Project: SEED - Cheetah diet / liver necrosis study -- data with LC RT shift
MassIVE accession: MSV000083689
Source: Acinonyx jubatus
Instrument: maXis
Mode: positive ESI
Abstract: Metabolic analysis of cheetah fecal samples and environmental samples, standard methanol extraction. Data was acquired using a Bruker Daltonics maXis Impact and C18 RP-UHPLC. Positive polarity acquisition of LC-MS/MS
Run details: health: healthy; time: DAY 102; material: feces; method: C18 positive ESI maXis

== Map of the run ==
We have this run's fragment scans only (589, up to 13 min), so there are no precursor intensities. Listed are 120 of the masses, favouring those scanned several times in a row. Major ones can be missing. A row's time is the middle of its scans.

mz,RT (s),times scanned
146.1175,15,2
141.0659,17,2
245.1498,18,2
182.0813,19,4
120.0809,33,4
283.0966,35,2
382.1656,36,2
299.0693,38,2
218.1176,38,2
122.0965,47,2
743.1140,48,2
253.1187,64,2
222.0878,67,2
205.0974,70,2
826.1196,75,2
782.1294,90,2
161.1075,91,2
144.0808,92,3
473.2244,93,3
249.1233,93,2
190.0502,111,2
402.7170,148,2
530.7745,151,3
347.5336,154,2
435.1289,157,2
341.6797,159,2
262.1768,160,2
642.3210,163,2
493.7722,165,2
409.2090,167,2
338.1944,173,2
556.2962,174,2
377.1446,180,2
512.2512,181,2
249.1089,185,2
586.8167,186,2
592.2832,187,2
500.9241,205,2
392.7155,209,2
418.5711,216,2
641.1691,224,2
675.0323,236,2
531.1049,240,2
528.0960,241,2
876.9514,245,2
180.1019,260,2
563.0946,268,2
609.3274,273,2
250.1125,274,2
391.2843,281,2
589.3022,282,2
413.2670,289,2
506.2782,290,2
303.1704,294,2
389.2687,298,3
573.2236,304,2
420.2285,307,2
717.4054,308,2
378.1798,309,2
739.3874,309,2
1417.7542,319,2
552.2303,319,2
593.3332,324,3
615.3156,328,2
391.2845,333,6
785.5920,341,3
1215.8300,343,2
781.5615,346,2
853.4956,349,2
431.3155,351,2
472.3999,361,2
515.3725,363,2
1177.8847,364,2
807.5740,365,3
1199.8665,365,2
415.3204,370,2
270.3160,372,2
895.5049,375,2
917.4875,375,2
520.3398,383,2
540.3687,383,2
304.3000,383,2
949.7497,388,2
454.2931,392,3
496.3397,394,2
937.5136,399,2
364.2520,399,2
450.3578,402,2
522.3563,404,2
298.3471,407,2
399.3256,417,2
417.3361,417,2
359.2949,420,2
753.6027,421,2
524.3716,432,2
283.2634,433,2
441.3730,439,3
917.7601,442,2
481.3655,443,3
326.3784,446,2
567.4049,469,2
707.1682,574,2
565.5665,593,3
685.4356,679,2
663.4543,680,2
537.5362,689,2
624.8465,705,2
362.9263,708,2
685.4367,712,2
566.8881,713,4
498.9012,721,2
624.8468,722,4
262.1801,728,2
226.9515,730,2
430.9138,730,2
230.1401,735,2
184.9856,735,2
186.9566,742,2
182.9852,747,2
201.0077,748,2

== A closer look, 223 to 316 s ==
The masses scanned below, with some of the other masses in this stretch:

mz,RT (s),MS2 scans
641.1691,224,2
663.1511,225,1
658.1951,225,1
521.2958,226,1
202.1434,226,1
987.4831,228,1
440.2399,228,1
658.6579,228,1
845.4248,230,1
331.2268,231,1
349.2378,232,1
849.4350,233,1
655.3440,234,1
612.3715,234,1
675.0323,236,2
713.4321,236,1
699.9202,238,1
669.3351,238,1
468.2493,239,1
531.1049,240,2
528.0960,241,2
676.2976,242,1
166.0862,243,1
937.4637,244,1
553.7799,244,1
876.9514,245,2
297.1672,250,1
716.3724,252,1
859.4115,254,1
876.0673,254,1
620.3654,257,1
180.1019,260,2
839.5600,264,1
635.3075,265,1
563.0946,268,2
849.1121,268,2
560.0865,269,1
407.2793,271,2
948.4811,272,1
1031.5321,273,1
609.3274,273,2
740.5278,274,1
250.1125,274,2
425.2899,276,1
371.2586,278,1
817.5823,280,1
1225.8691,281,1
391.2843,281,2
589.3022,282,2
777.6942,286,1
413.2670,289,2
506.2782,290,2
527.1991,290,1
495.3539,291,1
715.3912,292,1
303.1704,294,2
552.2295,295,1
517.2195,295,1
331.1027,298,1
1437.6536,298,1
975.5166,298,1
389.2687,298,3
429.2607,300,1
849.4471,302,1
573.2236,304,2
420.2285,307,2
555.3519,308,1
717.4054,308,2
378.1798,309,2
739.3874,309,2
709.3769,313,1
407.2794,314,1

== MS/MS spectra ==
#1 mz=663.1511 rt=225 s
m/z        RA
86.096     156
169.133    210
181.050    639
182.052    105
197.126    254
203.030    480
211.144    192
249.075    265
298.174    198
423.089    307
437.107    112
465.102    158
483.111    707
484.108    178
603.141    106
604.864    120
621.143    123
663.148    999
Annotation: Fragments with one fitting formula: 169.133 C9H17N2O+, 86.096 C5H12N+. No confident formula. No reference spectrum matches.

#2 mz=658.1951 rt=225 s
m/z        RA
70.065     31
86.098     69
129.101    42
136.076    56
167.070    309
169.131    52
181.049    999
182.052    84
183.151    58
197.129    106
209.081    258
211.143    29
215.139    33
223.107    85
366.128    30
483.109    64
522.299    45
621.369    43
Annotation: Tentative composition C28H36NO17+. This scan alone may not settle the call. (p = 0.72).
Peak formulas, by exact mass: 136.076: C8H10NO+ | 167.070: C9H11O3+ | 181.049: C9H9O4+ | 209.081: C11H13O4+

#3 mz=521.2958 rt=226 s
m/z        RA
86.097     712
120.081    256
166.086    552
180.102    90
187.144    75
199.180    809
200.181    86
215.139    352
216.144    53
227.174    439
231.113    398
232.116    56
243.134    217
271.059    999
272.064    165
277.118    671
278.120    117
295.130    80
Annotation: C26H41N4O7+; most likely C26H40N4O7 as [M+H]+. No structure assigned. (p = 0.96).
Peak formulas, by exact mass: 86.097: C5H12N+ | 120.081: C8H10N+ | 166.086: C9H12NO2+ | 180.102: C10H14NO2+ | 187.144: C9H19N2O2+ | 199.180: C11H23N2O+ | 215.139: C10H19N2O3+ | 231.113: C13H15N2O2+ | 243.134: C11H19N2O4+ | 271.059: C15H11O5+ | 277.118: C14H17N2O4+ | 295.130: C14H19N2O5+
Ranked candidates for C26H40N4O7 [M+H]+: 11% CCC(C)C(N)C(=O)NC(C(=O)NC(CCC(=O)O)C(=O)NC(Cc1ccccc1)C(=O)O)C(C)CC (in silico) | 4% CCC(C)C(N)C(=O)NC(CC(C)C)C(=O)NC(CCC(=O)O)C(=O)NC(Cc1ccccc1)C(=O)O (in silico) | 4% CCC(C)C(NC(=O)C(N)CC(C)C)C(=O)NC(CCC(=O)O)C(=O)NC(Cc1ccccc1)C(=O)O (in silico) | 81% other

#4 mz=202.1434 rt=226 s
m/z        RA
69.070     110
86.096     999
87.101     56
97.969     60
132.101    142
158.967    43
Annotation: C10H20NO3+; most likely C10H19NO3 as [M+H]+. No structure assigned. (p = 0.96). Likely class: Carboxylic acids and derivatives.
Peak formulas, by exact mass: 69.070: C5H9+ | 86.096: C5H12N+ | 132.101: C6H14NO2+

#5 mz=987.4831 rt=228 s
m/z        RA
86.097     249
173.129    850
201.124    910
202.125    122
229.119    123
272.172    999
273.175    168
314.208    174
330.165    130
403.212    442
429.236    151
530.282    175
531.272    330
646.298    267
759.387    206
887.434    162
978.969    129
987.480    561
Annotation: Fragments with one fitting formula: 173.129 C8H17N2O2+, 86.097 C5H12N+. No confident formula. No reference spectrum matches.

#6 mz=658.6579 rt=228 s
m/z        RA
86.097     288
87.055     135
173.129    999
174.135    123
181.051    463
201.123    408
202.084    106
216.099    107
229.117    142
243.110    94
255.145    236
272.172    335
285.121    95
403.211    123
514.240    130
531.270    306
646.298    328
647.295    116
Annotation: Fragments with one fitting formula: 173.129 C8H17N2O2+, 87.055 C3H7N2O+, 86.097 C5H12N+. No confident formula. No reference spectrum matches.

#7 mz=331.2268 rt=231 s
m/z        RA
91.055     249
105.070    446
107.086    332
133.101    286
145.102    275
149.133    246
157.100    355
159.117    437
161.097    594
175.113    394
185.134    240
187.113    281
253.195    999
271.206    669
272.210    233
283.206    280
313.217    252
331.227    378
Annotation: Composition C21H31O3+; not identified further. (p = 1.00).
Peak formulas, by exact mass: 91.055: C7H7+ | 105.070: C8H9+ | 107.086: C8H11+ | 133.101: C10H13+ | 145.102: C11H13+ | 149.133: C11H17+ | 157.100: C12H13+ | 159.117: C12H15+ | 161.097: C11H13O+ | 187.113: C13H15O+ | 253.195: C19H25+ | 271.206: C19H27O+ | 283.206: C20H27O+ | 313.217: C21H29O2+ | 331.227: C21H31O3+ precursor
Ranked candidates for C21H30O3 [M+H]+: 11% CC(=O)OC1CCC2(C)C(CCC3C4=CCC(=O)C4(C)CCC32)C1 | 7% CC(=O)OC1CCC2(C)C(CCC3C4=CC(=O)CC4(C)CCC32)C1 | 5% CC(=O)OC1CCC2(C)C(CCC3C4CCC(=O)C(C)=C4CC32)C1 | 4% CC(=O)OC1CCC2(C)C3=CC(=O)C4(C)CCCC4C3CCC2C1 | 73% other

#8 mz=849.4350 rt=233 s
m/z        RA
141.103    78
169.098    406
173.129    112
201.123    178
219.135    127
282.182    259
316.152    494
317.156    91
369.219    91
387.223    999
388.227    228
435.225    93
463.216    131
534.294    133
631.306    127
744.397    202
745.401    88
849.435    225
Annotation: C39H61N8O13+; most likely C39H60N8O13 as [M+H]+. No structure assigned. (p = 0.87).
Peak formulas, by exact mass: 141.103: C7H13N2O+ | 169.098: C8H13N2O2+ | 173.129: C8H17N2O2+ | 201.123: C9H17N2O3+ | 282.182: C14H24N3O3+ | 316.152: C14H18N7O2+ | 369.219: C22H29N2O3+ | 849.435: C39H61N8O13+ precursor

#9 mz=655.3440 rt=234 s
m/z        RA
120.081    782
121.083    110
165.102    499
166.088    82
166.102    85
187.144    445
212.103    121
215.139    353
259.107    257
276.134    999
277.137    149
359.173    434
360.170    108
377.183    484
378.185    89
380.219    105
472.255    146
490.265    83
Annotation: C33H47N6O8+; most likely C33H46N6O8 as [M+H]+. No structure assigned. (p = 1.00).
Peak formulas, by exact mass: 120.081: C8H10N+ | 165.102: C9H13N2O+ | 187.144: C9H19N2O2+ | 212.103: C9H14N3O3+ | 215.139: C10H19N2O3+ | 259.107: C14H15N2O3+ | 276.134: C14H18N3O3+ | 360.170: C20H20N6O+• | 377.183: C18H25N4O5+ | 472.255: C24H34N5O5+ | 490.265: C24H36N5O6+
Ranked candidates for C33H46N6O8 [M+H]+: 13% CCC(C)C(NC(=O)C(NC(=O)C(CCC(N)=O)NC(=O)C(N)Cc1ccccc1)C(C)O)C(=O)NC(Cc1ccccc1)C(=O)O (in silico) | 8% CC(C)CC(NC(=O)C(NC(=O)C(CCC(N)=O)NC(=O)C(N)Cc1ccccc1)C(C)O)C(=O)NC(Cc1ccccc1)C(=O)O (in silico) | 79% other

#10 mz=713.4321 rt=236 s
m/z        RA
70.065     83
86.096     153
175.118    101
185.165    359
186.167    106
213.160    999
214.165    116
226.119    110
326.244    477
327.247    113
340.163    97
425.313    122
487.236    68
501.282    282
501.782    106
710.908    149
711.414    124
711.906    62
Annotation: Fragments with one fitting formula: 86.096 C5H12N+, 70.065 C4H8N+. No confident formula. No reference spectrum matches.

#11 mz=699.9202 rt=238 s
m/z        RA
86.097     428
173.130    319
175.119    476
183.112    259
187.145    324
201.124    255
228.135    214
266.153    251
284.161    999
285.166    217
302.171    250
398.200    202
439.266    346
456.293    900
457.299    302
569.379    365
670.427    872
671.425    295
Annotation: No confident formula. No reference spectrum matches.

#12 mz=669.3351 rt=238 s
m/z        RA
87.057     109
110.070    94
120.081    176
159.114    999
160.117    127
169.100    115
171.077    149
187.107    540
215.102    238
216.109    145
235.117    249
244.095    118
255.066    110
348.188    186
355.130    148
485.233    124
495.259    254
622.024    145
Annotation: Fragments with one fitting formula: 171.077 C7H11N2O3+, 120.081 C8H10N+. No confident formula. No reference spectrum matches.

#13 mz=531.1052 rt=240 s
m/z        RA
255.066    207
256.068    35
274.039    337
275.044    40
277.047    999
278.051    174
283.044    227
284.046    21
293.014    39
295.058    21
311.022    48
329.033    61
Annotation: Composition C30H20NaO8+; not identified further. (p = 0.99).
Peak formulas, by exact mass: 255.066: C15H11O4+ | 277.047: C15H10NaO4+ | 283.044: C12H11O8+

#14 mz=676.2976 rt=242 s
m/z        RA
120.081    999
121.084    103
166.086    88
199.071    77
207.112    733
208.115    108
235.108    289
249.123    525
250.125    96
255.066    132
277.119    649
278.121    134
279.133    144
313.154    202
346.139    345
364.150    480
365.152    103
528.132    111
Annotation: C35H42N5O9+; most likely C35H41N5O9 as [M+H]+. No structure assigned. (p = 0.96).
Peak formulas, by exact mass: 120.081: C8H10N+ | 166.086: C9H12NO2+ | 199.071: C8H11N2O4+ | 207.112: C11H15N2O2+ | 235.108: C12H15N2O3+ | 249.123: C13H17N2O3+ | 277.119: C14H17N2O4+ | 313.154: C18H21N2O3+ | 346.139: C17H20N3O5+ | 364.150: C17H22N3O6+
Ranked candidates for C35H41N5O9 [M+H]+: 19% NC(Cc1ccccc1)C(=O)NC(CCC(=O)O)C(=O)NC(CO)C(=O)NC(Cc1ccccc1)C(=O)NC(Cc1ccccc1)C(=O)O (in silico) | 3% NC(CO)C(=O)NC(Cc1ccccc1)C(=O)NC(CCC(=O)O)C(=O)NC(Cc1ccccc1)C(=O)NC(Cc1ccccc1)C(=O)O (in silico) | 78% other

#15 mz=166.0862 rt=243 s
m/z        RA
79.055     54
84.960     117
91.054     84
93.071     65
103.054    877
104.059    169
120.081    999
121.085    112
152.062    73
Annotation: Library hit: Phenylalanine; C9H11NO2; [M+H]+; NC(Cc1ccccc1)C(=O)O.
Peak formulas, by exact mass: 79.055: C6H7+ (*c1ccccc1) | 91.054: C7H7+ benzyl/tropylium | 93.071: C7H9+ (*Cc1ccccc1) | 103.054: C8H7+ | 120.081: C8H10N+ phenylalanine immonium

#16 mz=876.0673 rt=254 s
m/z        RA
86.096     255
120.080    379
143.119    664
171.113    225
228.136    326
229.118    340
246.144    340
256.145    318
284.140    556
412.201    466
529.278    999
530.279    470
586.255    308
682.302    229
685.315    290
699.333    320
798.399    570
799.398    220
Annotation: Fragments with one fitting formula: 171.113 C8H15N2O2+. No confident formula. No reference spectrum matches.

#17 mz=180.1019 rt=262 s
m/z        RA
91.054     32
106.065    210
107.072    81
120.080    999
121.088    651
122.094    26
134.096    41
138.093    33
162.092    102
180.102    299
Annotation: C10H14NO2+; most likely C10H13NO2 as [M+H]+. No structure assigned. (p = 0.81).
Peak formulas, by exact mass: 106.065: C7H8N+ | 120.080: C8H10N+ | 121.088: C8H11N+• | 134.096: C9H12N+ | 162.092: C10H12NO+ | 180.102: C10H14NO2+ precursor

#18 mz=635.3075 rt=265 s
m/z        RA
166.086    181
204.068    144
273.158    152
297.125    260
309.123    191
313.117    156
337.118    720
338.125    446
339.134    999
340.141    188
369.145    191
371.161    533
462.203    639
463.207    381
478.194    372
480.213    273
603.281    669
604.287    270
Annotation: C34H43N4O8+; most likely C34H42N4O8 as [M+H]+. No structure assigned. (p = 0.96).
Peak formulas, by exact mass: 166.086: C9H12NO2+ | 204.068: C14H8N2+• | 309.123: C18H17N2O3+ | 313.117: C14H19NO7+• | 337.118: C19H17N2O4+ | 338.125: C16H20NO7+ | 339.134: C19H19N2O4+ | 369.145: C20H21N2O5+ | 371.161: C20H23N2O5+ | 462.203: C26H28N3O5+ | 463.207: C23H31N2O8+ | 480.213: C26H30N3O6+ | 603.281: C33H39N4O7+
Ranked candidates for C34H42N4O8 [M+H]+: 21% CCC1=C(C)C(Cc2[nH]c(C3c4[nH]c(CC5NC(=O)C(C)=C5CCO)c(C)c4C(=O)C3C(=O)OC)c(CCC(=O)O)c2C)NC1=O (in silico) | 79% other

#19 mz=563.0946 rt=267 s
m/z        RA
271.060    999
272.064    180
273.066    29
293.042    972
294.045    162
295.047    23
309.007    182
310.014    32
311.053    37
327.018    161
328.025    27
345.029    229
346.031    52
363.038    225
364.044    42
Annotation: Composition C30H20NaO10+; not identified further. (p = 0.99). Likely class: Isoflavonoids.
Peak formulas, by exact mass: 271.060: C15H11O5+ | 293.042: C15H10NaO5+

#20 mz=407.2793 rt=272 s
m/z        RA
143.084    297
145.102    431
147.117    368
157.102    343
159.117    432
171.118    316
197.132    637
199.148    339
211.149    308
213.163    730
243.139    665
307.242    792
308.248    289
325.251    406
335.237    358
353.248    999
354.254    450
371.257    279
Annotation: [M+H]+, C24H38O5, C12C(O)CC3CC(O)CCC3(C)C1CC(=O)C1(C)C(C(C)CCC(=O)O)CCC21, 3-alpha-7-beta-12-keto [level 2].
Peak formulas, by exact mass: 145.102: C11H13+ | 147.117: C11H15+ | 157.102: C12H13+ | 159.117: C12H15+ | 171.118: C13H15+ | 197.132: C15H17+ | 199.148: C15H19+ | 213.163: C16H21+ | 307.242: C23H31+ | 335.237: C24H31O+ | 353.248: C24H33O2+

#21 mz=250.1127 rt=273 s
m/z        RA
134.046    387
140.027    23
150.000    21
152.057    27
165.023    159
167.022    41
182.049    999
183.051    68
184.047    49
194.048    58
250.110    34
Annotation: C11H16N5S+; most likely C11H15N5S as [M+H]+. No structure assigned. (p = 0.98).
Peak formulas, by exact mass: 134.046: C5H4N5+ | 165.023: C6H5N4S+ | 182.049: C6H8N5S+ | 250.110: C11H16N5S+ precursor
Ranked candidates for C11H15N5S [M+H]+: 34% N-(3-methylbut-2-enyl)-2-methylsulfanyl-7H-purin-6-amine, CSc1nc(NCC=C(C)C)c2[nH]cnc2n1 | 66% other

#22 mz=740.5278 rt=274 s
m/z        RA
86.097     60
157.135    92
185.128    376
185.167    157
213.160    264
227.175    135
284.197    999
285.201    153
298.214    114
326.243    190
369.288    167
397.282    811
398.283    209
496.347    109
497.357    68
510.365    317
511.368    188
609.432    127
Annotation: C37H70N7O8+; most likely C37H69N7O8 as [M+H]+. No structure assigned. (p = 0.95).
Peak formulas, by exact mass: 86.097: C5H12N+ | 185.128: C9H17N2O2+ | 213.160: C11H21N2O2+ | 227.175: C12H23N2O2+ | 284.197: C14H26N3O3+ | 397.282: C20H37N4O4+ | 510.365: C26H48N5O5+ | 609.432: C31H57N6O6+

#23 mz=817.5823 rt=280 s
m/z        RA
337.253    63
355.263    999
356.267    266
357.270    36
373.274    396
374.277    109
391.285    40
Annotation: Composition C48H81O10+; not identified further. (p = 1.00).
Peak formulas, by exact mass: 337.253: C24H33O+ | 355.263: C24H35O2+ | 373.274: C24H37O3+ | 391.285: C24H39O4+

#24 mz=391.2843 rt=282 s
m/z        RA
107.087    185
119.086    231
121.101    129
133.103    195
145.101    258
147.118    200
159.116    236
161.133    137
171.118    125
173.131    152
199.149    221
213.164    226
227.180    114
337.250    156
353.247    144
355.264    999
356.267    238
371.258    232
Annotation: Composition C24H39O4+; not identified further. (p = 1.00).
Peak formulas, by exact mass: 119.086: C9H11+ | 121.101: C9H13+ | 145.101: C11H13+ | 147.118: C11H15+ | 159.116: C12H15+ | 161.133: C12H17+ | 171.118: C13H15+ | 199.149: C15H19+ | 213.164: C16H21+ | 227.180: C17H23+ | 355.264: C24H35O2+

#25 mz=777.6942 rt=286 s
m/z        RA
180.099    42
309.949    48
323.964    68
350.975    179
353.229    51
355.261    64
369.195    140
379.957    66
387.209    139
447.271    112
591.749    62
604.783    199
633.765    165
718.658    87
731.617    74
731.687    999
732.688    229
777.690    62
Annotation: Composition C47H94NaO6+; not identified further. This scan alone may not settle the call.

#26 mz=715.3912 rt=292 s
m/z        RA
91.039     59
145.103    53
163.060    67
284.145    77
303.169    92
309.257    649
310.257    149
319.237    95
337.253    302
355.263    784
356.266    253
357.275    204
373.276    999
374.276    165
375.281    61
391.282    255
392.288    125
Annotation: C36H59O14+; most likely C36H58O14 as [M+H]+. No structure assigned.

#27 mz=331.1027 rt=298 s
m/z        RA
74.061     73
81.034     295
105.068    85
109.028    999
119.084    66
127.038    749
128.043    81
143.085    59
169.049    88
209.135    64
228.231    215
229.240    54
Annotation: Composition C14H19O9+; not identified further. (p = 1.00).
Peak formulas, by exact mass: 81.034: C5H5O+ | 109.028: C6H5O2+ | 127.038: C6H7O3+ | 143.085: C11H11+ | 169.049: C8H9O4+
Ranked candidates for C14H20O10 [M+H-H2O]+: 18% CC(=O)OCC1OC(O)C(OC(C)=O)C(OC(C)=O)C1OC(C)=O | 82% other

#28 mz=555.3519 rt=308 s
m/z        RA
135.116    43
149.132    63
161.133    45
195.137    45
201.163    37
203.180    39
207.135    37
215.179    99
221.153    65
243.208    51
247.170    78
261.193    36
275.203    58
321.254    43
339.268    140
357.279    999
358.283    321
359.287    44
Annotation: C30H51O9+; most likely C30H50O9 as [M+H]+. No structure assigned. (p = 0.96).
Peak formulas, by exact mass: 135.116: C10H15+ | 149.132: C11H17+ | 161.133: C12H17+ | 195.137: C12H19O2+ | 215.179: C16H23+ | 221.153: C14H21O2+ | 247.170: C16H23O2+ | 357.279: C24H37O2+
Ranked candidates for C30H50O9 [M+H]+: 15% CC(CCC(=O)O)C1CCC2C3CC(OC4OC(CO)C(O)C(O)C4O)C4CC(O)CCC4(C)C3CCC12C | 9% CC(CCC(=O)O)C1CCC2C3CCC4CC(OC5OC(CO)C(O)C(O)C5O)CCC4(C)C3CC(O)C12C | 6% chenodeoxycholic acid-3-O-glucoside, CC(CCC(=O)O)C1CCC2C3C(O)CC4CC(OC5OC(CO)C(O)C(O)C5O)CCC4(C)C3CCC12C | 70% other

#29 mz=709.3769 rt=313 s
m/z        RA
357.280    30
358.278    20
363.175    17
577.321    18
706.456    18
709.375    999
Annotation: Tentative composition C35H58NaO13+. This ion alone may not settle the call.

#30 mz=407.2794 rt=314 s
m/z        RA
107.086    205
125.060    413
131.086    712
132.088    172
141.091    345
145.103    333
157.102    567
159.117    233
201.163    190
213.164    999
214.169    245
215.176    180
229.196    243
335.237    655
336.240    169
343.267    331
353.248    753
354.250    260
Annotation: C24H39O5+; most likely C24H38O5 as [M+H]+. No structure assigned. (p = 0.93).
Peak formulas, by exact mass: 107.086: C8H11+ | 125.060: C7H9O2+ | 131.086: C10H11+ | 141.091: C8H13O2+ | 157.102: C12H13+ | 159.117: C12H15+ | 201.163: C15H21+ | 213.164: C16H21+ | 335.237: C24H31O+ | 353.248: C24H33O2+
Ranked candidates for C24H38O5 [M+H]+: 10% CC(CCC(=O)O)C1CCC2C3C(=CC(O)C12C)C1(C)CCC(O)CC1CC3O | 90% other

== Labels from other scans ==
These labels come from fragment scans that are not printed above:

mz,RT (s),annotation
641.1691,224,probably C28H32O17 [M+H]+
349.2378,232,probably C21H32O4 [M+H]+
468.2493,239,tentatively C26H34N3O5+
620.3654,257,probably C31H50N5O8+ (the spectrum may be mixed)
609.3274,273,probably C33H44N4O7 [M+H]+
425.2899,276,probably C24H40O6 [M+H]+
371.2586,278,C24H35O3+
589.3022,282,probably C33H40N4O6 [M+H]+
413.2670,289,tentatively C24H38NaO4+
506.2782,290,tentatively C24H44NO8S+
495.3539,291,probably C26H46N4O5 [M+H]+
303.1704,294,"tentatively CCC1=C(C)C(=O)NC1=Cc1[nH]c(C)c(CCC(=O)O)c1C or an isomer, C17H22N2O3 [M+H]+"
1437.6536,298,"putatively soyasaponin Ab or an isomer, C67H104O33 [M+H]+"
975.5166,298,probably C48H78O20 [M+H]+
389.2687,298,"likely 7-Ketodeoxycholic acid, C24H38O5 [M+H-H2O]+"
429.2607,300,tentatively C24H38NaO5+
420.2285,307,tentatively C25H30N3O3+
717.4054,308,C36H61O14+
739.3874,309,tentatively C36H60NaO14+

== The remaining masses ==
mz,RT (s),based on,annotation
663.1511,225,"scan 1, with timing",probably [M+Na]+ of the molecule that gives 641.1691 (C28H32O17)
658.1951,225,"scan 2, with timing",probably [M+NH4]+ of the molecule that gives 641.1691 (C28H32O17)
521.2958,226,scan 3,probably C26H40N4O7 [M+H]+
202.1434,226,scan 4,probably C10H19NO3 [M+H]+
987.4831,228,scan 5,unknown
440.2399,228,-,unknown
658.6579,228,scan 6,unknown
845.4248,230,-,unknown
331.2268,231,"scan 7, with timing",probably [M+H-H2O]+ of the molecule that gives 349.2378 (C21H32O4)
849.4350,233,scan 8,probably C39H60N8O13 [M+H]+
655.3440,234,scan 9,probably C33H46N6O8 [M+H]+
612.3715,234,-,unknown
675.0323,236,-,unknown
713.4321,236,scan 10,unknown
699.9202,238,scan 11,unknown
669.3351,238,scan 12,unknown
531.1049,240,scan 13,C30H20NaO8+
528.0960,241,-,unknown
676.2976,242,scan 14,probably C35H41N5O9 [M+H]+
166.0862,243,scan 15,"putatively Phenylalanine, C9H11NO2 [M+H]+"
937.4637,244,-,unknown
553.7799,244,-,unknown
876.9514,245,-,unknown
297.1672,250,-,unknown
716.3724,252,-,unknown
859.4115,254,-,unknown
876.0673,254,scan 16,unknown
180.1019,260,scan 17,probably C10H13NO2 [M+H]+
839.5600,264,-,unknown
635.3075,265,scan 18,probably C34H42N4O8 [M+H]+
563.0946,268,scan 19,C30H20NaO10+
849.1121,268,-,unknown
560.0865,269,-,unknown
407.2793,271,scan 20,"putatively 3-alpha-7-beta-12-keto, C24H38O5 [M+H]+"
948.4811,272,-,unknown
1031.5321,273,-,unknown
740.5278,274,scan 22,probably C37H69N7O8 [M+H]+
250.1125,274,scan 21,probably C11H15N5S [M+H]+
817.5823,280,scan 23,C48H81O10+
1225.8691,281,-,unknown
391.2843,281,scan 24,C24H39O4+
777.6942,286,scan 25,probably C47H94NaO6+
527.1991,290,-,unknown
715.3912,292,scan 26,probably C36H58O14 [M+H]+
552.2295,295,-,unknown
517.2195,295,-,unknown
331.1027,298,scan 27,C14H19O9+
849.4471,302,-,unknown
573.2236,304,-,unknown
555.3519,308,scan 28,probably C30H50O9 [M+H]+
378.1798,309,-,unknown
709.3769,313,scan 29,tentatively C35H58NaO13+
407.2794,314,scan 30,probably C24H38O5 [M+H]+

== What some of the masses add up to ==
- At 224 s, 3 masses probably come from one molecule, C28H32O17: 641.1691 [M+H]+, 663.1511 [M+Na]+ and 658.1951 [M+NH4]+.
- At 232 s, 2 masses probably come from one molecule, C21H32O4: 349.2378 [M+H]+ and 331.2268 [M+H-H2O]+.